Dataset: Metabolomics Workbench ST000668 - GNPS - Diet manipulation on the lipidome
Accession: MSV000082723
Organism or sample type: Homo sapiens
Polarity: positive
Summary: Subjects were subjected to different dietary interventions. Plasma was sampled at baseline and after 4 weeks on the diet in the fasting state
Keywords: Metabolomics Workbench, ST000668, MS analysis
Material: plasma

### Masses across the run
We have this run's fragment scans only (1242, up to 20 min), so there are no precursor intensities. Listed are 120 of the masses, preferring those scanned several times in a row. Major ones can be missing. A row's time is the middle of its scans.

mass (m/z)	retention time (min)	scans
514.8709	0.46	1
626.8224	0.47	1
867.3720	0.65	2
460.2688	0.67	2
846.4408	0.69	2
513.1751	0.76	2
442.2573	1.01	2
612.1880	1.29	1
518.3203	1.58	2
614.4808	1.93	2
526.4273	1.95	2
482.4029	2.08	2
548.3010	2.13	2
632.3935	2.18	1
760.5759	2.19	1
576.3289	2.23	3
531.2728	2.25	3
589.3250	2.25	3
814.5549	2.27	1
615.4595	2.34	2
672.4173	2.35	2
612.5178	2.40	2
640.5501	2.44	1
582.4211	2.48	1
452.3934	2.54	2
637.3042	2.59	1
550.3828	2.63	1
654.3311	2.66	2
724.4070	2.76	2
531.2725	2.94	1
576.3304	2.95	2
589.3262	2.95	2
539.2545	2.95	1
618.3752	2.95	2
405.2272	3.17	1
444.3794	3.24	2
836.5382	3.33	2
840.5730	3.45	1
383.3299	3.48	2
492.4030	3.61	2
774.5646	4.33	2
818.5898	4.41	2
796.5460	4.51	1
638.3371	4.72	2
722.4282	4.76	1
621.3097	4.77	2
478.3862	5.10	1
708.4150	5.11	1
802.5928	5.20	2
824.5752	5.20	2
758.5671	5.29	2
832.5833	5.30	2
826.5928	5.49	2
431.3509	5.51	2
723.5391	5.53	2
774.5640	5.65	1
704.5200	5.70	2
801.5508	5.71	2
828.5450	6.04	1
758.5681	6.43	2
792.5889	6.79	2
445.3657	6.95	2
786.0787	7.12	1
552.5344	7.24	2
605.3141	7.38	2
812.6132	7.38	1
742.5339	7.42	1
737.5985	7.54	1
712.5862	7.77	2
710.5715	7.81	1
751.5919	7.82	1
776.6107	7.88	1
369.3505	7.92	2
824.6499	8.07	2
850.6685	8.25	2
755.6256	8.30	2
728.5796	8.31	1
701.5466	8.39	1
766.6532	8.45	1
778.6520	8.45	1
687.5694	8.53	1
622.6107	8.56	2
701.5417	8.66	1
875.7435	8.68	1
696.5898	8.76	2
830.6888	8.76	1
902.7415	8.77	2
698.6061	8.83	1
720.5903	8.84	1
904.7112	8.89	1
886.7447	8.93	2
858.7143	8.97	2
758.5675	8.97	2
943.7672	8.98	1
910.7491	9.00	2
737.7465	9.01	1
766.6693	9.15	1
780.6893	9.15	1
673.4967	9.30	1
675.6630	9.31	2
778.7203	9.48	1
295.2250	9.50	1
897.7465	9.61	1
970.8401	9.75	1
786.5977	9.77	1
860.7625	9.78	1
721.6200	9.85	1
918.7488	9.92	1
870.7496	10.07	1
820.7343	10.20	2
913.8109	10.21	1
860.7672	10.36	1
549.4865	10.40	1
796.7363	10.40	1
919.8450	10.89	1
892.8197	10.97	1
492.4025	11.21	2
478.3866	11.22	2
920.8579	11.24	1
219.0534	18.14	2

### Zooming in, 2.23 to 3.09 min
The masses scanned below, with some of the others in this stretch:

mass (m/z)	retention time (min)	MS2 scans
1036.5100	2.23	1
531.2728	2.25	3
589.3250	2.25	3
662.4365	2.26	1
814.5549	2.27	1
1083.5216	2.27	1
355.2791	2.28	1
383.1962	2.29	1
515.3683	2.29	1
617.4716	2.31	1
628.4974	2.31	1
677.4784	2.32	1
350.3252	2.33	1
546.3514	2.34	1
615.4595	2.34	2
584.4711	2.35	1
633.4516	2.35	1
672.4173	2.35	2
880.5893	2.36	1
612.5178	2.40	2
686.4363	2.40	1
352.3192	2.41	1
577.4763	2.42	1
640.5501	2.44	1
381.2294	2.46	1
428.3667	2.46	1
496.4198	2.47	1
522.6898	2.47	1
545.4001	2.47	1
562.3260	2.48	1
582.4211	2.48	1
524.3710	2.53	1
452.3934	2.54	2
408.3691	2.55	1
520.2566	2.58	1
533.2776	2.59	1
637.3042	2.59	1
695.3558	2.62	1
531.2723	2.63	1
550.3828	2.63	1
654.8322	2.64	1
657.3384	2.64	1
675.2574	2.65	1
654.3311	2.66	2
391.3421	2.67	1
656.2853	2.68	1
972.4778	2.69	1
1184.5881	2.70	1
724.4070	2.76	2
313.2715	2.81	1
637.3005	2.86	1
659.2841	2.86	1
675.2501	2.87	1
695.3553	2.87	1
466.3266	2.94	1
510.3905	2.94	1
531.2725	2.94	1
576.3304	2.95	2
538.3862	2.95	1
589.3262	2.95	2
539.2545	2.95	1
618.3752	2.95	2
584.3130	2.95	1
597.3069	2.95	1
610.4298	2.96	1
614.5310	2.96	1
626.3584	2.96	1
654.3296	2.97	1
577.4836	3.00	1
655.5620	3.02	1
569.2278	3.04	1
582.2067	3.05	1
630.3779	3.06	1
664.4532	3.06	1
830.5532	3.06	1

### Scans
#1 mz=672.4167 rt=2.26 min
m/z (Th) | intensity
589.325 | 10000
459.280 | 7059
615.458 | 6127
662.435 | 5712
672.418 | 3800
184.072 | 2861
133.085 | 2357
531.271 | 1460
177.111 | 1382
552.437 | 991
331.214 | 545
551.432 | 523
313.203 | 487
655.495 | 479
Tentative composition C33H64NNaO9P+. This ion alone may not settle the call.

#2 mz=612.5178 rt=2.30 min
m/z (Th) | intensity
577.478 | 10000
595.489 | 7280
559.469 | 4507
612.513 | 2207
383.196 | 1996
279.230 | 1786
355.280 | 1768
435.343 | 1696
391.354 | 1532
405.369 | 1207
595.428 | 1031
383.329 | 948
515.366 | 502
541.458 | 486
Assigned product ions: 595.489 C36H67O6+, 577.478 C36H65O5+, 559.469 C36H63O4+, 279.230 C18H31O2+. C36H70NO6+; most likely C36H66O6 as [M+NH4]+. No structure assigned. (p = 0.84)

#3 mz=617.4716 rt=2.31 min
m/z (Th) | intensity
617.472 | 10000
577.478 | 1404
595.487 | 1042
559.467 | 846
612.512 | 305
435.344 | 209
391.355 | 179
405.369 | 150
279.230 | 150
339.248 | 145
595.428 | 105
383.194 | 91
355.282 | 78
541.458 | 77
Tentative composition C36H66NaO6+. (p = 0.69)

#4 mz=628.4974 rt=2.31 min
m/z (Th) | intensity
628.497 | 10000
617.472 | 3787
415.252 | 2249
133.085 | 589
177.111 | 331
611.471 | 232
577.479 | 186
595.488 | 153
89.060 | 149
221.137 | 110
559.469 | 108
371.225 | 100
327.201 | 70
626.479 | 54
Fragment formulas: 415.252 C18H39O10+, 177.111 C8H17O4+, 133.085 C6H13O3+. C32H70NO10+; most likely C32H66O10 as [M+NH4]+. No structure assigned.

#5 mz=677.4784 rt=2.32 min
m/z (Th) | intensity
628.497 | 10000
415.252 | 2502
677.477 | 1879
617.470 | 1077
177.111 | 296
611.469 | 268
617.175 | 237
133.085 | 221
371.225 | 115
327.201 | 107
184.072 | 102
Tentative composition C34H70NaO11+. This ion alone may not settle the call. Some main peaks are unassigned, so the spectrum may be mixed.

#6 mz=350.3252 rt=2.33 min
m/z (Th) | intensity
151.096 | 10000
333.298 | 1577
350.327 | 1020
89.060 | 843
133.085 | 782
Peaks explained: 333.298 C19H41O4+, 151.096 C6H15O4+. Tentatively 2-[2-(2-tridecoxyethoxy)ethoxy]ethanol, CCCCCCCCCCCCCOCCOCCOCCO or a related isomer (C19H40O4, [M+NH4]+). (p = 0.51) Likely class: Organooxygen compounds.

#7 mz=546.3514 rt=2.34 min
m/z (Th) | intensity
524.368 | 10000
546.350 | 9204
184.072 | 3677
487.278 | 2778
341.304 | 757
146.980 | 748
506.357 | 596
Peaks explained: 487.278 C23H45NaO7P+, 341.304 C21H41O3+, 146.980 C2H5NaO4P+. Composition C26H54NNaO7P+; not identified further.

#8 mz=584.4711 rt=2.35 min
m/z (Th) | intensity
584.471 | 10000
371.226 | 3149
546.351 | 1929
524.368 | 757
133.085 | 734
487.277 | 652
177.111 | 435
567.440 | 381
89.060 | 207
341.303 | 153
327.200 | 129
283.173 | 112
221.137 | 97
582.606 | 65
Fragments: 371.226 C16H35O9+, 177.111 C8H17O4+, 133.085 C6H13O3+. Tentatively CCCCCCCCCCCCCCOCCOCCOCCOCCOCCOCCOCCOCCO or a related isomer (C30H62O9, [M+NH4]+). (p = 0.51). Likely class: Organooxygen compounds.
Possible structures for C30H62O9 [M+NH4]+ (probability): CCCCCCCCCCCCCCOCCOCCOCCOCCOCCOCCOCCOCCO (42%) | CCCCCCCCCCCCC(C)OCCOCCOCCOCCOCCOCCOCCOCCO (in silico) (5%) | something else (53%)

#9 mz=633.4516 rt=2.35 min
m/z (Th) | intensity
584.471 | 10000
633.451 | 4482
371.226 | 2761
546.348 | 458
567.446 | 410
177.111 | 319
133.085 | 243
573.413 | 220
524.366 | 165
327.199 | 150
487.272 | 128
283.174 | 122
Appears at about the same time as scan 2, and together they fit one molecule, C36H66O6, as [M+NH4]+ there and [M+K]+ here. Without that clue: Tentative composition C32H66NaO10+. This ion alone may not settle the call. Some main peaks are unassigned, so the spectrum may be mixed.

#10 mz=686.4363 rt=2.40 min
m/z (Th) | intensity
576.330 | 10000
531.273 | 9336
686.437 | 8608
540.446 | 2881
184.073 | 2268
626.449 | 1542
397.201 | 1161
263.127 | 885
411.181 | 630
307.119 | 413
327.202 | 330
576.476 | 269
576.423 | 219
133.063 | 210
Assigned ions: 576.330 C28H51NO9P+, 531.273 C26H44O9P+, 263.127 C15H19O4+, 184.073 C5H15NO4P+. A weak lead: PS 30:2, C36H66NO10P, [M+H-H2O]+. (p = 0.58)

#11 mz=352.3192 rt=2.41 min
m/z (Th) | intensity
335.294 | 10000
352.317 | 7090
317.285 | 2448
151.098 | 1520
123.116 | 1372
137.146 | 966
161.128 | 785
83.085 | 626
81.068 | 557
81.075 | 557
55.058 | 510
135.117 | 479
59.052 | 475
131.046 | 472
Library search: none. Formula candidates: C22H42NO2+ 0.92. If right, neutral C22H41NO2, [M+H]+. If C22H42NO2+: assigned product ions: 335.294 C22H39O2+, 317.285 C22H37O+, 123.116 C9H15+. Precursor loses NH3 to 335.294, H2O + NH3 to 317.285.

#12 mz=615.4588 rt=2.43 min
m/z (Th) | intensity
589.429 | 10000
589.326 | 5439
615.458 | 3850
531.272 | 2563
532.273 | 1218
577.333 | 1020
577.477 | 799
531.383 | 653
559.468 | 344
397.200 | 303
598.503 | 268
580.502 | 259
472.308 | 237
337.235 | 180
Tentative composition C36H64NaO6+. This ion alone may not settle the call. Some main peaks are unassigned, so the spectrum may be mixed.

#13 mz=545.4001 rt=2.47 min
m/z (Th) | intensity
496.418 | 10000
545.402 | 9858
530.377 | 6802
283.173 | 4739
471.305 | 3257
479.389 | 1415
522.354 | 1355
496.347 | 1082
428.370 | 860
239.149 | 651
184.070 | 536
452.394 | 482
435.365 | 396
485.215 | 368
Tentative composition C28H58NaO8+. This ion alone may not settle the call.

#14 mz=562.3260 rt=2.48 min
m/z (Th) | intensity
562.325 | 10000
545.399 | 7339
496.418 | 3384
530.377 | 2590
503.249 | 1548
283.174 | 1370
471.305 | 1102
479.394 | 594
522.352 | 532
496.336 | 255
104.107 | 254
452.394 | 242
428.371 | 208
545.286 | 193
Tentative composition C26H54KNO7P+. This ion alone may not settle the call.

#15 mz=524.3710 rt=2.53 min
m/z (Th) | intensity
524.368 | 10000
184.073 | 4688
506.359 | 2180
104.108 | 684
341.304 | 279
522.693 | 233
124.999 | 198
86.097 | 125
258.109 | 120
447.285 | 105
Fragment formulas: 506.359 C26H53NO6P+, 184.073 C5H15NO4P+. lysophosphatidylcholine; LPC 18:0; C26H54NO7P; [M+H]+. Branching and the place of the chain on the backbone are not determined.

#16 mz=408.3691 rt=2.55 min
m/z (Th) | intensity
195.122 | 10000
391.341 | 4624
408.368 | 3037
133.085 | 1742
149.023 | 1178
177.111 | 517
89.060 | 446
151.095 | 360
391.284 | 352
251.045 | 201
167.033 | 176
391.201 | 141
Assigned product ions: 391.341 C22H47O5+, 195.122 C8H19O5+. Tentatively 2-[2-[2-(2-tetradecoxyethoxy)ethoxy]ethoxy]ethanol, CCCCCCCCCCCCCCOCCOCCOCCOCCO or a related isomer (C22H46O5, [M+NH4]+). (p = 0.50) Likely class: Organooxygen compounds.

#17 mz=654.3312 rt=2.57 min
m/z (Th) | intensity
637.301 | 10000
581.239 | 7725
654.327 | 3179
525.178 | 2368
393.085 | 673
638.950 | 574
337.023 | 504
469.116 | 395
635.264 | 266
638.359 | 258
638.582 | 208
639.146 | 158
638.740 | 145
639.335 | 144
Assigned product ions: 637.301 C33H51O8P2+, 581.239 C29H43O8P2+, 525.178 C25H35O8P2+, 393.085 C15H23O8P2+, 337.023 C11H15O8P2+. Tentatively CC(C)(C)c1ccc(OP2(=O)OCC3(CO2)COP(=O)(Oc2ccc(C(C)(C)C)cc2C(C)(C)C)OC3)c(C(C)(C)C)c1 (C33H50O8P2, [M+NH4]+). (p = 0.63).
Possible structures for C33H50O8P2 [M+NH4]+ (probability): CC(C)(C)c1ccc(OP2(=O)OCC3(CO2)COP(=O)(Oc2ccc(C(C)(C)C)cc2C(C)(C)C)OC3)c(C(C)(C)C)c1 (63%) | something else (37%)

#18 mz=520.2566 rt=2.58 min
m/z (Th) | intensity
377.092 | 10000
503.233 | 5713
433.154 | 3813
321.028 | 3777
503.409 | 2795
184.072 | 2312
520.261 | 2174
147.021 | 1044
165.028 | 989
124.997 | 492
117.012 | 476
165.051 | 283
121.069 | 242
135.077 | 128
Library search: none. No formula scored well. Precursor loses NH3 to 503.233.

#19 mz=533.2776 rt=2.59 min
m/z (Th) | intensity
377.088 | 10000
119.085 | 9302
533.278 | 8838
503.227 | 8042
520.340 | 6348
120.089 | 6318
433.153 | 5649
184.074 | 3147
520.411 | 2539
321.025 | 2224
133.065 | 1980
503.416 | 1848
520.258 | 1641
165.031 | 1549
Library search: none. No formula scored well. By mass alone: 119.085 C9H11+.

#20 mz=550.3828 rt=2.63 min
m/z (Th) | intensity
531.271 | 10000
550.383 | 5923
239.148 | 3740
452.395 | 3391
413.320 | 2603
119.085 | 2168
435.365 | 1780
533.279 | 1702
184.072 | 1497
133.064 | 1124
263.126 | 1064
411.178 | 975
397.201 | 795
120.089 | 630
Fragments: 184.072 C5H15NO4P+, 119.085 C9H11+. Tentative composition C28H57NO7P+.

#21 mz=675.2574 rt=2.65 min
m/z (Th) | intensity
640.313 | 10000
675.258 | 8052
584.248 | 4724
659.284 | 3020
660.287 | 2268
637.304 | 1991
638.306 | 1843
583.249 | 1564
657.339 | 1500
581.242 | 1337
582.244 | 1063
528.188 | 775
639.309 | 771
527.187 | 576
Comes out with scan 17, and together they fit one molecule, C33H50O8P2, as [M+NH4]+ there and [M+K]+ here. That would make the ion C33H50KO8P2+.

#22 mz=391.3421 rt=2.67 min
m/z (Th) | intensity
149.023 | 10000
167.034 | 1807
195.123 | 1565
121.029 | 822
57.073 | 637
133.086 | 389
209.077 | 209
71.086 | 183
Tentative composition C22H47O5+. This scan alone may not settle the call.

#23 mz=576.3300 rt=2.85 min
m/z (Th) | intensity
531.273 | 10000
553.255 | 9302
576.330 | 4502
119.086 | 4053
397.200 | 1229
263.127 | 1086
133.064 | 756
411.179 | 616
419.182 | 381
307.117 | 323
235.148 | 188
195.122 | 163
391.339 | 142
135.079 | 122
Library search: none. No formula scored well. Precursor loses C2H7N to 531.273. By mass alone: 119.086 C9H11+.

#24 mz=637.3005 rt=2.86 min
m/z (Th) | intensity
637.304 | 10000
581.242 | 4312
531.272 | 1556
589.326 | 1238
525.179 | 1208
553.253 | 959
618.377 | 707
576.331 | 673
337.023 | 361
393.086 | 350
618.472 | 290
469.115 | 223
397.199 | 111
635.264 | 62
Tentative composition C33H51O8P2+. This ion alone may not settle the call. (p = 0.60)

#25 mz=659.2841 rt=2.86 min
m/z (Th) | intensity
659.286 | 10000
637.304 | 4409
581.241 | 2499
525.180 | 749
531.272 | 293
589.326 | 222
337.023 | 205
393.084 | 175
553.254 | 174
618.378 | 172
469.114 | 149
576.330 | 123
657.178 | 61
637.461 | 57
Tentative composition C33H50NaO8P2+.

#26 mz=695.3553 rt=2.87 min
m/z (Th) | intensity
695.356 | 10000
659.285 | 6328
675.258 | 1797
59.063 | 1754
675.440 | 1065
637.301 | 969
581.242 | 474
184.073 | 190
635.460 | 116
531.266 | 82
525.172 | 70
Tentative composition C35H57N2O8P2+. This ion alone may not settle the call. Some main peaks are unassigned, so the spectrum may be mixed.

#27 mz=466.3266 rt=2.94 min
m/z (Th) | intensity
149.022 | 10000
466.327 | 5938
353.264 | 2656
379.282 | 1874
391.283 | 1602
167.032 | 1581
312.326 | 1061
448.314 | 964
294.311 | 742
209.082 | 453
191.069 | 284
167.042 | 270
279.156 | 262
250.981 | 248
C23H49NO6P+; most likely C23H48NO6P as [M+H]+. No structure assigned. This scan alone may not settle the call. (p = 0.82)

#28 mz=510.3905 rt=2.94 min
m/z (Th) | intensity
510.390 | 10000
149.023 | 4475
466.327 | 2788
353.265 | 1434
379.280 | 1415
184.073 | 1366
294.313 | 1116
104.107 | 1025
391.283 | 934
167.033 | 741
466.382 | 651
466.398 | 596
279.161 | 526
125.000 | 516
Composition C26H57NO6P+; not identified further. This scan alone may not settle the call.

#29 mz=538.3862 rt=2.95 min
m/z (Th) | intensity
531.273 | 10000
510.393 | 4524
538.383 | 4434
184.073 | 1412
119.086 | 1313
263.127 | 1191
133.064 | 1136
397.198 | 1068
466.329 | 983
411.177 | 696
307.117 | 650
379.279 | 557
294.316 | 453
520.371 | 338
Assigned product ions: 510.393 C26H57NO6P+, 466.329 C23H49NO6P+, 263.127 C15H19O4+, 184.073 C5H15NO4P+, 133.064 C9H9O+, 119.086 C9H11+. Composition C27H57NO7P+; not identified further.

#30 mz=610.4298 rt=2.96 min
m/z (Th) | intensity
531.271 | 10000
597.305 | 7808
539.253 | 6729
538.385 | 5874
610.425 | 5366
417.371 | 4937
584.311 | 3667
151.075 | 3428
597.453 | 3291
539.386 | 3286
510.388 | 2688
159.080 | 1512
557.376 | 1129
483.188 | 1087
Assigned product ions: 538.385 C34H52NO4+, 417.371 C28H49O2+, 159.080 C11H11O+, 151.075 C9H11O2+. Composition C34H60NO8+; not identified further. Some main peaks are unassigned, so the spectrum may be mixed.

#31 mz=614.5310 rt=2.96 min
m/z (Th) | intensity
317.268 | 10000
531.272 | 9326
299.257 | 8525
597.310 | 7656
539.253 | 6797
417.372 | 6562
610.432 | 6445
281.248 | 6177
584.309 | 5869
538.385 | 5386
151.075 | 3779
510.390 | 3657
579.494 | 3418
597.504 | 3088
Fragments: 597.504 C36H69O6+, 579.494 C36H67O5+, 317.268 C18H37O4+, 299.257 C18H35O3+, 281.248 C18H33O2+, 151.075 C9H11O2+. Composition C36H72NO6+; not identified further. Some main peaks are unassigned, so the spectrum may be mixed.

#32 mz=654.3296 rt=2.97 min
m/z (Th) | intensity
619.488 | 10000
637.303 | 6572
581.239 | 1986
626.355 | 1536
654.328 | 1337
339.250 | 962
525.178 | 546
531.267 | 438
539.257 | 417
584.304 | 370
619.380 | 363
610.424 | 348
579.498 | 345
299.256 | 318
Tentative composition C33H54NO8P2+. This scan alone may not settle the call. Some main peaks are unassigned, so the spectrum may be mixed.

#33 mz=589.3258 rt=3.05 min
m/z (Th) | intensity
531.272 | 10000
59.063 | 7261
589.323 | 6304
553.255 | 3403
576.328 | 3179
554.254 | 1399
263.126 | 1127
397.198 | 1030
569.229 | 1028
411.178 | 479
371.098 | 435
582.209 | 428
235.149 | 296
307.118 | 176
Tentative composition C35H45N2O6+. This ion alone may not settle the call.

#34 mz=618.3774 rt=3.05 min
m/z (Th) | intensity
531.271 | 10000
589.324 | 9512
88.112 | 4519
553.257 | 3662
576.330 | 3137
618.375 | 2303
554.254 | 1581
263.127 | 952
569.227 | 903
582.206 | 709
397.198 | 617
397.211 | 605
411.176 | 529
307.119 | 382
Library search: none. No formula scored well. Precursor loses C3H6 to 576.330. By mass alone: 88.112 C5H14N+.

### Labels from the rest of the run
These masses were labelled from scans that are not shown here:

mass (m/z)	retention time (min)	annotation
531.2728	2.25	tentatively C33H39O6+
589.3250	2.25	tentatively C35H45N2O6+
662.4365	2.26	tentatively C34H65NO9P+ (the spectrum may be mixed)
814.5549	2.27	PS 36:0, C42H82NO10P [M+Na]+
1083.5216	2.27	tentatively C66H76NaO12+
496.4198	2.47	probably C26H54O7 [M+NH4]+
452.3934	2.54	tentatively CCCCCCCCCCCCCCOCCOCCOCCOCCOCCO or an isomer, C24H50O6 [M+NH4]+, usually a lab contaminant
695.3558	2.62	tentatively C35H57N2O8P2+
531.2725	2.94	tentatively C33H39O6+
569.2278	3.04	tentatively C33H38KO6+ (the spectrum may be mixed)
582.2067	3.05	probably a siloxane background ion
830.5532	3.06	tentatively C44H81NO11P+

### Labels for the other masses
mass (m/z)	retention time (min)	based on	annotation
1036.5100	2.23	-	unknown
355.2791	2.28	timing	probably [M+Na]+ of the molecule that gives 350.3252 (tentatively 2-[2-(2-tridecoxyethoxy)ethoxy]ethanol or an isomer), usually a lab contaminant
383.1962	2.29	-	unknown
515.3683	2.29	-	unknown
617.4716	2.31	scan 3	tentatively C36H66NaO6+
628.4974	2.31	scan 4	probably C32H66O10 [M+NH4]+
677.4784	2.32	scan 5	tentatively C34H70NaO11+ (the spectrum may be mixed)
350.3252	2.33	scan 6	tentatively 2-[2-(2-tridecoxyethoxy)ethoxy]ethanol or an isomer, C19H40O4 [M+NH4]+, usually a lab contaminant
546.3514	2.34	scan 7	probably C26H54NNaO7P+
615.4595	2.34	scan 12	tentatively C36H64NaO6+ (the spectrum may be mixed)
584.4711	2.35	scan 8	tentatively CCCCCCCCCCCCCCOCCOCCOCCOCCOCCOCCOCCOCCO or an isomer, C30H62O9 [M+NH4]+, usually a lab contaminant
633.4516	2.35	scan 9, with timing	tentatively C32H66NaO10+ (the spectrum may be mixed), though it may just be [M+K]+ of the molecule that gives 612.5178 (C36H66O6)
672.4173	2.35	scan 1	tentatively C33H64NNaO9P+
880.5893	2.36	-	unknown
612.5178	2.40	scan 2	probably C36H66O6 [M+NH4]+
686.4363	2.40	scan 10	tentatively PS 30:2, C36H66NO10P [M+H-H2O]+
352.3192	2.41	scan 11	unknown
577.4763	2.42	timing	probably [M+H-H2O]+ of the molecule that gives 612.5178 (C36H66O6)
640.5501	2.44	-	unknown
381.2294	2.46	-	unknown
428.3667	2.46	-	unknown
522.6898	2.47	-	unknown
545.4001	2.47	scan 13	tentatively C28H58NaO8+
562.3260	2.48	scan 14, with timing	probably [M+K]+ of the molecule that gives 524.3710 (LPC 18:0)
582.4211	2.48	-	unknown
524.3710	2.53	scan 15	LPC 18:0, C26H54NO7P [M+H]+
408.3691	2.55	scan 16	tentatively 2-[2-[2-(2-tetradecoxyethoxy)ethoxy]ethoxy]ethanol or an isomer, C22H46O5 [M+NH4]+, usually a lab contaminant
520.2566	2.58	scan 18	unknown
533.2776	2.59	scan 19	unknown
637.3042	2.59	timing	probably [M+H]+ of the molecule that gives 654.3311 (C33H50O8P2), usually a lab contaminant
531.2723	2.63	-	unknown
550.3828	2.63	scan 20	tentatively C28H57NO7P+
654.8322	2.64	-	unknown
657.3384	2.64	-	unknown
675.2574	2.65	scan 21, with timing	probably [M+K]+ of the molecule that gives 654.3311 (C33H50O8P2), usually a lab contaminant
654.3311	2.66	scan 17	tentatively CC(C)(C)c1ccc(OP2(=O)OCC3(CO2)COP(=O)(Oc2ccc(C(C)(C)C)cc2C(C)(C)C)OC3)c(C(C)(C)C)c1, C33H50O8P2 [M+NH4]+, usually a lab contaminant
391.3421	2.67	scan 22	tentatively C22H47O5+
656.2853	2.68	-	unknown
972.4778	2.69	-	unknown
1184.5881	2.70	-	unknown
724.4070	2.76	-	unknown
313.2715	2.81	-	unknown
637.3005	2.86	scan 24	tentatively C33H51O8P2+
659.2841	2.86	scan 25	tentatively C33H50NaO8P2+
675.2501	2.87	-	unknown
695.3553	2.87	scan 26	tentatively C35H57N2O8P2+ (the spectrum may be mixed)
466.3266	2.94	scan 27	probably C23H48NO6P [M+H]+
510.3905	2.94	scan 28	probably C26H57NO6P+
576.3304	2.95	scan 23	unknown
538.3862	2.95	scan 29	probably C27H57NO7P+
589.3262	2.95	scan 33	tentatively C35H45N2O6+
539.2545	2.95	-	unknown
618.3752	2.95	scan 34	unknown
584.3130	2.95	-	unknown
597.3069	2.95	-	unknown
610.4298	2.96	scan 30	probably C34H60NO8+ (the spectrum may be mixed)
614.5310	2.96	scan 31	probably C36H72NO6+ (the spectrum may be mixed)
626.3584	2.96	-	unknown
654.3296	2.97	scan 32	tentatively C33H54NO8P2+ (the spectrum may be mixed)
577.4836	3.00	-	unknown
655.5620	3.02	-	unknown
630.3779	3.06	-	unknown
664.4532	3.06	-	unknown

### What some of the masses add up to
- At 2.33 min, 2 masses probably come from one molecule, tentatively 2-[2-(2-tridecoxyethoxy)ethoxy]ethanol or an isomer (C19H40O4), usually a lab contaminant: 350.3252 [M+NH4]+ and 355.2791 [M+Na]+.
- At 2.40 min, 2 masses probably come from one molecule, C36H66O6: 612.5178 [M+NH4]+ and 577.4763 [M+H-H2O]+.
- At 2.53 min, 2 masses probably come from one molecule, LPC 18:0 (C26H54NO7P): 524.3710 [M+H]+ and 562.3260 [M+K]+.
- At 2.66 min, 3 masses probably come from one molecule, tentatively CC(C)(C)c1ccc(OP2(=O)OCC3(CO2)COP(=O)(Oc2ccc(C(C)(C)C)cc2C(C)(C)C)OC3)c(C(C)(C)C)c1 (C33H50O8P2), usually a lab contaminant: 654.3311 [M+NH4]+, 637.3042 [M+H]+ and 675.2574 [M+K]+.